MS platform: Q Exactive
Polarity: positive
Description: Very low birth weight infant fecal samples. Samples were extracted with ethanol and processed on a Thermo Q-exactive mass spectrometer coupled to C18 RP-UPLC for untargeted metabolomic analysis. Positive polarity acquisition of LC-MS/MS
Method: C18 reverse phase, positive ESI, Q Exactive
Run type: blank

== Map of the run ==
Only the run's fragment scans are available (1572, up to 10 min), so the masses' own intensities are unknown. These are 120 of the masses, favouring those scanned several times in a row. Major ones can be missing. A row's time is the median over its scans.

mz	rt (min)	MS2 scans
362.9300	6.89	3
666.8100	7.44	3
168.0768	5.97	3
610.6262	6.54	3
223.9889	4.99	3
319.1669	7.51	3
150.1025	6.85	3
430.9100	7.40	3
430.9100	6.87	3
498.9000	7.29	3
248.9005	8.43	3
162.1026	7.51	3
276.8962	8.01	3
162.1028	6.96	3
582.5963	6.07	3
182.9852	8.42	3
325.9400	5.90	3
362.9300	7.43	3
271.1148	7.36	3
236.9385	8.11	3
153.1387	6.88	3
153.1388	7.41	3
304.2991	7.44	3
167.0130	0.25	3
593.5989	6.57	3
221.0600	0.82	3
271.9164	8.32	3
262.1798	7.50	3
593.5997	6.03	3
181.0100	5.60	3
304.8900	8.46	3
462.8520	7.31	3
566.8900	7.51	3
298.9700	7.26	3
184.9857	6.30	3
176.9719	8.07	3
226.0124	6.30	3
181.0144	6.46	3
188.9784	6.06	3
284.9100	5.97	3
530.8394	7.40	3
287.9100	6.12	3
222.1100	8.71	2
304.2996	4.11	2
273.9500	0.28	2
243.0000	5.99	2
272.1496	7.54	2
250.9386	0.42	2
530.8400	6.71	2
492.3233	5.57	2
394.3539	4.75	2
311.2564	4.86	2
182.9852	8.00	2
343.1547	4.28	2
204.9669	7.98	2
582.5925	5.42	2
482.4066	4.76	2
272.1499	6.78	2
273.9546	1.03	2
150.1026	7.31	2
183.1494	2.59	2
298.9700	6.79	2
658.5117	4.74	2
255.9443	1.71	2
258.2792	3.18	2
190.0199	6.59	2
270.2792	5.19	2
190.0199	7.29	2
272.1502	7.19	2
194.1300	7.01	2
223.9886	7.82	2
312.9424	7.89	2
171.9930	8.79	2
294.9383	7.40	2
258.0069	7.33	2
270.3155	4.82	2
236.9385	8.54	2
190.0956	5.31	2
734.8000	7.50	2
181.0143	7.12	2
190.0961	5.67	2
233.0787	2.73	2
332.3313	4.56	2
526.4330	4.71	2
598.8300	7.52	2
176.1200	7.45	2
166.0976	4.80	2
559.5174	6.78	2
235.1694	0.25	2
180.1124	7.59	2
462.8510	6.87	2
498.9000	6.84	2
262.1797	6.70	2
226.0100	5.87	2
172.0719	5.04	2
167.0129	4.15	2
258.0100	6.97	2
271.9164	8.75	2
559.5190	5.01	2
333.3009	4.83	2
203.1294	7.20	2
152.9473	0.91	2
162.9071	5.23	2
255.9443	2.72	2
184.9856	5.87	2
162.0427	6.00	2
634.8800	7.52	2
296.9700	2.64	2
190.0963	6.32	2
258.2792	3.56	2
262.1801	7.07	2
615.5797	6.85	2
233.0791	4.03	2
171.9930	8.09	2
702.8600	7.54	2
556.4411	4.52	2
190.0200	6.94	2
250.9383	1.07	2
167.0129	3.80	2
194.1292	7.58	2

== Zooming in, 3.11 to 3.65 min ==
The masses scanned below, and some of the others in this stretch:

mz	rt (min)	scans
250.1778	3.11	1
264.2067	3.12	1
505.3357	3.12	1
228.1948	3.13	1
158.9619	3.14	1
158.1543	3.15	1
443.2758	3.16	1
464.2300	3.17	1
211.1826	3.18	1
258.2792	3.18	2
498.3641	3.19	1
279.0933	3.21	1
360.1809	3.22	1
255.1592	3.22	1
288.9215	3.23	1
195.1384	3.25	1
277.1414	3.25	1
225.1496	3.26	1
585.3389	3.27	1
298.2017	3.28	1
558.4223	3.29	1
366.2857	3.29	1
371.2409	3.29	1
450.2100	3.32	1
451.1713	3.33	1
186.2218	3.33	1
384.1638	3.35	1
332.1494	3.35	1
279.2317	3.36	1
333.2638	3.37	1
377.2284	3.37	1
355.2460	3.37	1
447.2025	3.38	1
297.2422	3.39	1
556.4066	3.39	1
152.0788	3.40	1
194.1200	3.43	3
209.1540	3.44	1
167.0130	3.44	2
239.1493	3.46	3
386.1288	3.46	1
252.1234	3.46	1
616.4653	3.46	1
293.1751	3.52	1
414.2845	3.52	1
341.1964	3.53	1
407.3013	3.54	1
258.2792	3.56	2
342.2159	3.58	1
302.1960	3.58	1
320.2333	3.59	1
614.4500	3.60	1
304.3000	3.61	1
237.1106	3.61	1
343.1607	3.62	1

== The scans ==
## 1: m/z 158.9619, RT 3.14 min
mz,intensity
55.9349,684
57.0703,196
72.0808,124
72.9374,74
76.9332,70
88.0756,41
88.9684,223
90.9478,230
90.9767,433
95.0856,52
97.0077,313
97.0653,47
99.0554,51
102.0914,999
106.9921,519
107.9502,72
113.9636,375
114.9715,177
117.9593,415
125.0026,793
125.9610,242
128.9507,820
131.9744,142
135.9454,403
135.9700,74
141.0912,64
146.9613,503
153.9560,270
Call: Reads as salt cluster ion. (p = 0.80)

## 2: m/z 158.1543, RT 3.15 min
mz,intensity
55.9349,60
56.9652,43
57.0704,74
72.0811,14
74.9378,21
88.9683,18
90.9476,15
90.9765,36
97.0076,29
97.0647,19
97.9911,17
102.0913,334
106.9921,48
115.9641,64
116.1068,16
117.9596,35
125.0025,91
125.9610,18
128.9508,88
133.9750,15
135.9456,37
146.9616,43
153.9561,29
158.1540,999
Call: C9H20NO+; most likely C9H19NO as [M+H]+. No structure assigned.

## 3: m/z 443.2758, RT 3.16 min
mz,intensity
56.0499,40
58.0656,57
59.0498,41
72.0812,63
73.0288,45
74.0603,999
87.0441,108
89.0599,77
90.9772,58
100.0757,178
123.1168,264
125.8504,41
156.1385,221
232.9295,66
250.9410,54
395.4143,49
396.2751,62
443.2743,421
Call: C22H39N2O7+; most likely C22H38N2O7 as [M+H]+. No structure assigned. (p = 0.75).
Peak formulas, by exact mass:
58.0656 = C3H8N+
59.0498 = C3H7O+
72.0812 = C4H10N+
73.0288 = C3H5O2+
74.0603 = C3H8NO+
87.0441 = C4H7O2+
89.0599 = C4H9O2+
100.0757 = C5H10NO+
123.1168 = C9H15+
156.1385 = C9H18NO+
443.2743 = C22H39N2O7+ (precursor)

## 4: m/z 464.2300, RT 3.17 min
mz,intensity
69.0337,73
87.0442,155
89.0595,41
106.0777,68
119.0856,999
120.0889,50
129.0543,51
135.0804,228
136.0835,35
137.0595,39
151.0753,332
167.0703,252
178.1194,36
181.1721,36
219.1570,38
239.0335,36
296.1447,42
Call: C24H34NO8+; most likely C24H30O8 as [M+NH4]+. No structure assigned. (p = 0.89).
Structure candidates for C24H30O8 [M+NH4]+, most likely first:
COc1ccc(C2OCC3OC(c4ccc(C)c(C)c4)OC(C(O)CO)C3O2)cc1OC: 0.16
COc1ccc(C2OC3COC(c4ccc(C)c(C)c4)OC3C(C(O)CO)O2)cc1OC: 0.03
other: 0.81
Peak formulas, by exact mass:
69.0337 = C4H5O+
87.0442 = C4H7O2+
89.0595 = C4H9O2+
119.0856 = C9H11+
129.0543 = C6H9O3+
135.0804 = C9H11O+
151.0753 = C9H11O2+
167.0703 = C9H11O3+

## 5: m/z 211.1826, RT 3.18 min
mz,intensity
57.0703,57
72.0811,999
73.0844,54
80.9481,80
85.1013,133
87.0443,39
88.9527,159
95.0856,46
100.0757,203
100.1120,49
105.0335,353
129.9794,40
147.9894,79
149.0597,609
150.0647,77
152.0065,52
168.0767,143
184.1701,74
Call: Tentative composition C12H23N2O+. (p = 0.90).
Structure candidates for C12H24N2O2 [M+H-H2O]+, most likely first:
Falintolol, CC(=NOCC(O)CNC(C)(C)C)C1CC1: 0.20
other: 0.80
Peak formulas, by exact mass:
57.0703 = C4H9+ (C8H14N2O lost)
72.0811 = C4H10N+ (C8H13NO lost)
85.1013 = C6H13+ (C6H10N2O lost)
95.0856 = C7H11+ (C5H12N2O lost)
100.0757 = C5H10NO+ (C7H13N lost)
100.1120 = C6H14N+ (C6H9NO lost)
105.0335 = C7H5O+
184.1701 = C11H22NO+ (HCN lost)

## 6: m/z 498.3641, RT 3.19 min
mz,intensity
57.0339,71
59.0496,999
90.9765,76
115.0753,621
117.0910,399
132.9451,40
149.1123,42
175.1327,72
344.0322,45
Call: C24H52NO9+; most likely C24H48O9 as [M+NH4]+. No structure assigned. (p = 0.88).
Peak formulas, by exact mass:
57.0339 = C3H5O+
59.0496 = C3H7O+
115.0753 = C6H11O2+
117.0910 = C6H13O2+
175.1327 = C9H19O3+

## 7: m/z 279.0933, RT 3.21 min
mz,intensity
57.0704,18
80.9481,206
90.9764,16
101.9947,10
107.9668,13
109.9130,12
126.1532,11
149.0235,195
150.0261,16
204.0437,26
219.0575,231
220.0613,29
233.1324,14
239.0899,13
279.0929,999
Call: Composition C18H16OP+; not identified further.

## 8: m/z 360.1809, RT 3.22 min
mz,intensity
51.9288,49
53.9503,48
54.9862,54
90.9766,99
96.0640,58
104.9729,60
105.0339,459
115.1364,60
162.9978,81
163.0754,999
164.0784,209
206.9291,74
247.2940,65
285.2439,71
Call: Tentative composition C20H26NO5+. A better scan would help confirm this. (p = 0.79).
Peak formulas, by exact mass:
105.0339 = C7H5O+
163.0754 = C10H11O2+ (C10H15NO3 lost)

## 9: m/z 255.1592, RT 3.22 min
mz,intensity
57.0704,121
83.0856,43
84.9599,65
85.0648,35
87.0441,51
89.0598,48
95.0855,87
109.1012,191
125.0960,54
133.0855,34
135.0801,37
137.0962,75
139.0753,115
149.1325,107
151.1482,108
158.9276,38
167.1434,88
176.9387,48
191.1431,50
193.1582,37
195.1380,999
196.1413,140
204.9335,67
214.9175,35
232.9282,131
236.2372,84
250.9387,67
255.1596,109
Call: C14H23O4+; most likely C14H22O4 as [M+H]+. No structure assigned. (p = 0.88).
Peak formulas, by exact mass:
57.0704 = C4H9+ (C10H14O4 lost)
83.0856 = C6H11+ (C8H12O4 lost)
87.0441 = C4H7O2+ (C10H16O2 lost)
95.0855 = C7H11+ (C7H12O4 lost)
109.1012 = C8H13+ (C6H10O4 lost)
125.0960 = C8H13O+ (C6H10O3 lost)
137.0962 = C9H13O+ (C5H10O3 lost)
139.0753 = C8H11O2+ (C6H12O2 lost)
149.1325 = C11H17+ (C3H6O4 lost)
151.1482 = C11H19+ (C3H4O4 lost)
167.1434 = C11H19O+ (C3H4O3 lost)
191.1431 = C13H19O+ (CH2O2 + H2O lost)
195.1380 = C12H19O2+ (C2H4O2 lost)
255.1596 = C14H23O4+ (precursor)

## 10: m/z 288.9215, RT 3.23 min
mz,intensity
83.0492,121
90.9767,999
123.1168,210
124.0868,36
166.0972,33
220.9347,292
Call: Reads as inorganic or metal-containing ion. A better scan would help confirm this. (p = 0.78)

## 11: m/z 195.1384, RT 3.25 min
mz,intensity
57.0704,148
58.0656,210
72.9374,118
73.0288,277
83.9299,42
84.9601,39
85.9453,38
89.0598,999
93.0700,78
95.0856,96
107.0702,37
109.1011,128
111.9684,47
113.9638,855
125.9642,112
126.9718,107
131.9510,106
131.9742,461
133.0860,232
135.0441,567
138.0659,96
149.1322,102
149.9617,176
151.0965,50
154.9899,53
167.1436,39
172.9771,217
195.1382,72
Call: C12H19O2+; most likely C12H18O2 as [M+H]+. No structure assigned.

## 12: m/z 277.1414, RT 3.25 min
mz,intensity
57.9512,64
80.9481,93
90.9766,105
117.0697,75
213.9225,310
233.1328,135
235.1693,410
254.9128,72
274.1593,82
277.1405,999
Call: Appears at about the same time as scan 9, and together they fit one molecule, C14H22O4, as [M+H]+ there and [M+Na]+ here. So this ion is probably C14H22NaO4+.

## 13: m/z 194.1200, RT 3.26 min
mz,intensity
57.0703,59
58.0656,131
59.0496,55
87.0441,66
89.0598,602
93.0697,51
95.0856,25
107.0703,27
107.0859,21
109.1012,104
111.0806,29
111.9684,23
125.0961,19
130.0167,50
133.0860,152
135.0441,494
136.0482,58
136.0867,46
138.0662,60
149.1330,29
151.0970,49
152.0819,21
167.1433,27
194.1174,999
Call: C11H16NO2+; most likely C11H15NO2 as [M+H]+. No structure assigned. (p = 0.84).
Peak formulas, by exact mass:
57.0703 = C4H9+ (C7H7NO2 lost)
58.0656 = C3H8N+ (C8H8O2 lost)
59.0496 = C3H7O+ (C8H9NO lost)
87.0441 = C4H7O2+ (C7H9N lost)
93.0697 = C7H9+ (C4H7NO2 lost)
95.0856 = C7H11+ (C4H5NO2 lost)
109.1012 = C8H13+ (C3H3NO2 lost)
111.0806 = C7H11O+ (C4H5NO lost)
135.0441 = C8H7O2+ (C3H9N lost)
194.1174 = C11H16NO2+ (precursor)

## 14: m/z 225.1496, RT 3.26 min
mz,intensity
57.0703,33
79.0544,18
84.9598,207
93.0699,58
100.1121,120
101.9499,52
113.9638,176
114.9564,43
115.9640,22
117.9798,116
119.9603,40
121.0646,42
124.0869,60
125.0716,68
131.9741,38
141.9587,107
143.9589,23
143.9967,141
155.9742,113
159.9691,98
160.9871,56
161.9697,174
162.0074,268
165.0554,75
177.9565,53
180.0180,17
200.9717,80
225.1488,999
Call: Composition C13H21O3+; not identified further. A better scan would help confirm this. Much of the strong signal is not assigned to this ion.

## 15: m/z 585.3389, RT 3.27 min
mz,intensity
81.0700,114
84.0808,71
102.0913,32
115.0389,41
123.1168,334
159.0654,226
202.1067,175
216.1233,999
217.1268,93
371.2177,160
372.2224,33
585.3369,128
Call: Tentative composition C29H49N2O10+. (p = 0.58).
Peak formulas, by exact mass:
81.0700 = C6H9+
84.0808 = C5H10N+
115.0389 = C5H7O3+
123.1168 = C9H15+
159.0654 = C7H11O4+
202.1067 = C9H16NO4+
216.1233 = C10H18NO4+
371.2177 = C18H31N2O6+
585.3369 = C29H49N2O10+ (precursor)

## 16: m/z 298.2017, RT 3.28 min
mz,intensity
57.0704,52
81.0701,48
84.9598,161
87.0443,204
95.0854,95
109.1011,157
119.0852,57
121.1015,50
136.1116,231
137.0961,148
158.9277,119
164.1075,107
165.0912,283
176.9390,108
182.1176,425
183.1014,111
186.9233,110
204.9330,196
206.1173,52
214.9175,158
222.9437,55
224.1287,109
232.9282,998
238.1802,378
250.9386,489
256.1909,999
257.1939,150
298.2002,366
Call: Tentative composition C16H28NO4+. (p = 0.79).
Peak formulas, by exact mass:
57.0704 = C4H9+
81.0701 = C6H9+
87.0443 = C4H7O2+
95.0854 = C7H11+
109.1011 = C8H13+ (C8H15NO4 lost)
119.0852 = C9H11+ (C7H17NO4 lost)
121.1015 = C9H13+ (C7H15NO4 lost)
136.1116 = C9H14N+ (C7H14O4 lost)
137.0961 = C9H13O+ (C7H15NO3 lost)
164.1075 = C10H14NO+ (C6H14O3 lost)
165.0912 = C10H13O2+ (C6H15NO2 lost)
182.1176 = C10H16NO2+ (C6H12O2 lost)
183.1014 = C10H15O3+ (C6H13NO lost)
224.1287 = C12H18NO3+ (C4H10O lost)
238.1802 = C14H24NO2+ (C2H4O2 lost)
256.1909 = C14H26NO3+ (C2H2O lost)
298.2002 = C16H28NO4+ (precursor)

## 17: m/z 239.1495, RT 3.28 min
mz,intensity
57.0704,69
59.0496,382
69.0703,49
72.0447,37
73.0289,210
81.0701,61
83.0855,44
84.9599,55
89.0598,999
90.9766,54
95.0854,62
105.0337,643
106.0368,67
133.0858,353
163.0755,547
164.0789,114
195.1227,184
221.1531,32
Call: [M+H]+ of C10H22O6; a weak lead is pentaethylene glycol, OCCOCCOCCOCCOCCO or something close to it. (p = 0.63).
Structure candidates for C10H22O6 [M+H]+, most likely first:
pentaethylene glycol, OCCOCCOCCOCCOCCO: 0.27
other: 0.73
Peak formulas, by exact mass:
57.0704 = C4H9+ (C6H14O6 lost)
59.0496 = C3H7O+ (C7H16O5 lost)
69.0703 = C5H9+
73.0289 = C3H5O2+
81.0701 = C6H9+
83.0855 = C6H11+
89.0598 = C4H9O2+ (C6H14O4 lost)
95.0854 = C7H11+
105.0337 = C7H5O+
133.0858 = C6H13O3+ (C4H10O3 lost)
195.1227 = C8H19O5+ (C2H4O lost)

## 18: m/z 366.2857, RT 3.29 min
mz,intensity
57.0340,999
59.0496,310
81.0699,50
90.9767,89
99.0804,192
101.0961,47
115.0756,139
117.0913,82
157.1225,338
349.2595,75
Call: C18H40NO6+; most likely C18H36O6 as [M+NH4]+. No structure assigned. (p = 0.99).
Structure candidates for C18H36O6 [M+NH4]+, most likely first:
C=CCOCC(C)OCC(C)OCC(C)OCC(C)OCC(C)O: 0.38
C=CCOC(C)COC(C)COC(C)COC(C)COC(C)CO: 0.17
CC1COC(C)COC(C)COC(C)COC(C)COC(C)CO1: 0.16
other: 0.29
Peak formulas, by exact mass:
57.0340 = C3H5O+
59.0496 = C3H7O+
81.0699 = C6H9+
99.0804 = C6H11O+
101.0961 = C6H13O+
115.0756 = C6H11O2+
117.0913 = C6H13O2+
157.1225 = C9H17O2+
349.2595 = C18H37O6+ (NH3 lost)

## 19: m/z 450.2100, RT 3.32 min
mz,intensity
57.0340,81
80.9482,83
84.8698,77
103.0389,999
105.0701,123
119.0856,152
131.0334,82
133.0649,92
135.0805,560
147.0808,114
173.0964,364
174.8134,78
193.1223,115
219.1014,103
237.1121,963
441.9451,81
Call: By mass alone: 119.0856 C9H11+, 105.0701 C8H9+, 103.0389 C4H7O3+, 57.0340 C3H5O+. Ranked ion formulas (unconfirmed): C23H32NO8+, score 0.16; C21H33NNaO8+, score 0.12. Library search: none.

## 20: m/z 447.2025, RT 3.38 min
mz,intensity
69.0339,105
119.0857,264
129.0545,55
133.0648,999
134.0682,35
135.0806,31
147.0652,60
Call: Composition C24H31O8+; not identified further. (p = 0.99).
Structure candidates for C24H30O8 [M+H]+, most likely first:
COc1ccc(C2OC3COC(c4ccc(C)c(C)c4)OC3C(C(O)CO)O2)cc1OC: 0.12
COc1ccc(C2OCC3OC(c4ccc(C)c(C)c4)OC(C(O)CO)C3O2)cc1OC: 0.09
other: 0.79
Peak formulas, by exact mass:
69.0339 = C4H5O+
119.0857 = C9H11+
129.0545 = C6H9O3+
133.0648 = C9H9O+
147.0652 = C6H11O4+

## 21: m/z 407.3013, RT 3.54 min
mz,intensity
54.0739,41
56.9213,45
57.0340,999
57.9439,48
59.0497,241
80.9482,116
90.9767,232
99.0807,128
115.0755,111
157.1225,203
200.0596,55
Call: [M+H]+ of C21H42O7; best candidate, uncertain: C=CCOCC(C)OCC(C)OCC(C)OCC(C)OCC(C)OCC(C)O. (p = 0.51).
Structure candidates for C21H42O7 [M+H]+, most likely first:
C=CCOCC(C)OCC(C)OCC(C)OCC(C)OCC(C)OCC(C)O: 0.51
other: 0.49
Peak formulas, by exact mass:
57.0340 = C3H5O+
59.0497 = C3H7O+
99.0807 = C6H11O+
115.0755 = C6H11O2+
157.1225 = C9H17O2+

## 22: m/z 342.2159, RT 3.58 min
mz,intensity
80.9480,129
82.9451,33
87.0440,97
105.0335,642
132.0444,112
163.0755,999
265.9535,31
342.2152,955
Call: By mass alone: 87.0440 C4H7O2+. Ranked ion formulas (unconfirmed): C20H28N3O2+, score 0.12. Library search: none.

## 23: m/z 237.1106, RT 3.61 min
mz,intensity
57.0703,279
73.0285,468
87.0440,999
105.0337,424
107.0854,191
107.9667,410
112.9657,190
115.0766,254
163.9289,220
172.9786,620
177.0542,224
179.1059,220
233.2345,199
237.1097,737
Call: By mass alone: 107.0854 C8H11+, 87.0440 C4H7O2+, 73.0285 C3H5O2+, 57.0703 C4H9+. No confident formula. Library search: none.

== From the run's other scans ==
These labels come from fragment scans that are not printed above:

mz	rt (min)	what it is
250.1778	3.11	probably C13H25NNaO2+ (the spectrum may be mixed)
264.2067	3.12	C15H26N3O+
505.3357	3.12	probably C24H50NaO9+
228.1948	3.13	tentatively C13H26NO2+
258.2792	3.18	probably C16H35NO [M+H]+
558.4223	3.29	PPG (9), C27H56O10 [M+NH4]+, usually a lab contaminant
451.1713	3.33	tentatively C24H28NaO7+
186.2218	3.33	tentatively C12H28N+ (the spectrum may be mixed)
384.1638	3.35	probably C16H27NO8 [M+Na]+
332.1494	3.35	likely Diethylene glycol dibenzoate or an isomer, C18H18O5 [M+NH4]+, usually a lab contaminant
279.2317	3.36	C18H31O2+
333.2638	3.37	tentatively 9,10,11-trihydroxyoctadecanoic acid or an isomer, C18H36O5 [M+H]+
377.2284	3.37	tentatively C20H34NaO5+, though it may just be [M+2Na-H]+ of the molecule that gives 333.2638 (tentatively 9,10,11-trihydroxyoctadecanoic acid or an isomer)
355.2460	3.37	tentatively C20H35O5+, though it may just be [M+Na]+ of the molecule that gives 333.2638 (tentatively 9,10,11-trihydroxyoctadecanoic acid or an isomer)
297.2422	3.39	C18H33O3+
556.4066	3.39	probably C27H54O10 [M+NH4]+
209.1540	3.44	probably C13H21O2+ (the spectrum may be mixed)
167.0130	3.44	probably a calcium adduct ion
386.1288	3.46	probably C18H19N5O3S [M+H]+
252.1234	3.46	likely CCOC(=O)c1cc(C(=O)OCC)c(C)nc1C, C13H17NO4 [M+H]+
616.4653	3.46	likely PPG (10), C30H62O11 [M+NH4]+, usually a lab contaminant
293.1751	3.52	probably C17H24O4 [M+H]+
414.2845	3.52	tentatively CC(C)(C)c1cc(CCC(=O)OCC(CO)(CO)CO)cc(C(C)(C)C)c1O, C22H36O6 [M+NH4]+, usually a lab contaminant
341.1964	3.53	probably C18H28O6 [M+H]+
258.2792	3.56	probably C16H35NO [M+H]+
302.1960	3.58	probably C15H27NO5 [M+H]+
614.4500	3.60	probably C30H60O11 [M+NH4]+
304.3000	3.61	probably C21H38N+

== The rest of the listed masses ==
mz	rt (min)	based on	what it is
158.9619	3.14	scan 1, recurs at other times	probably a salt cluster ion (perhaps background, or a peak's tail)
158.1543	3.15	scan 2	probably C9H19NO [M+H]+
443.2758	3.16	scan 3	probably C22H38N2O7 [M+H]+
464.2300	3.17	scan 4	probably C24H30O8 [M+NH4]+
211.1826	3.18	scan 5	tentatively C12H23N2O+
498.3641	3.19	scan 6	probably C24H48O9 [M+NH4]+
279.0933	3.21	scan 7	probably C18H16OP+
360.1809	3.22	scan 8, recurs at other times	tentatively C20H26NO5+ (perhaps background, or a peak's tail)
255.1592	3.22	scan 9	probably C14H22O4 [M+H]+
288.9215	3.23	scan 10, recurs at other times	probably an inorganic or metal-containing ion (perhaps background, or a peak's tail)
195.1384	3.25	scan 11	probably C12H18O2 [M+H]+
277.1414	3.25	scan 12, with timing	probably [M+Na]+ of the molecule that gives 255.1592 (C14H22O4)
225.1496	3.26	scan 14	probably C13H21O3+ (the spectrum may be mixed)
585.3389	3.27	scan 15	tentatively C29H49N2O10+
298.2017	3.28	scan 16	tentatively C16H28NO4+
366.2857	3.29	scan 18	probably C18H36O6 [M+NH4]+
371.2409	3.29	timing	probably [M+Na]+ of the molecule that gives 366.2857 (C18H36O6)
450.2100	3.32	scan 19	unassigned
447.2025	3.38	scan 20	C24H31O8+
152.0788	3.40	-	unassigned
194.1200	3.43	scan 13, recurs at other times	probably C11H15NO2 [M+H]+ (perhaps background, or a peak's tail)
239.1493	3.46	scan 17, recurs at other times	tentatively pentaethylene glycol or an isomer, C10H22O6 [M+H]+, usually a lab contaminant (perhaps background, or a peak's tail)
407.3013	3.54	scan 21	tentatively C=CCOCC(C)OCC(C)OCC(C)OCC(C)OCC(C)OCC(C)O, C21H42O7 [M+H]+, usually a lab contaminant
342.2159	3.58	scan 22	unassigned
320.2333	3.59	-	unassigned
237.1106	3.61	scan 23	unassigned
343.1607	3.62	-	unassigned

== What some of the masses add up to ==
- At 3.22 min, 2 masses probably come from one molecule, C14H22O4: 255.1592 [M+H]+ and 277.1414 [M+Na]+.
- At 3.29 min, 2 masses probably come from one molecule, C18H36O6: 366.2857 [M+NH4]+ and 371.2409 [M+Na]+.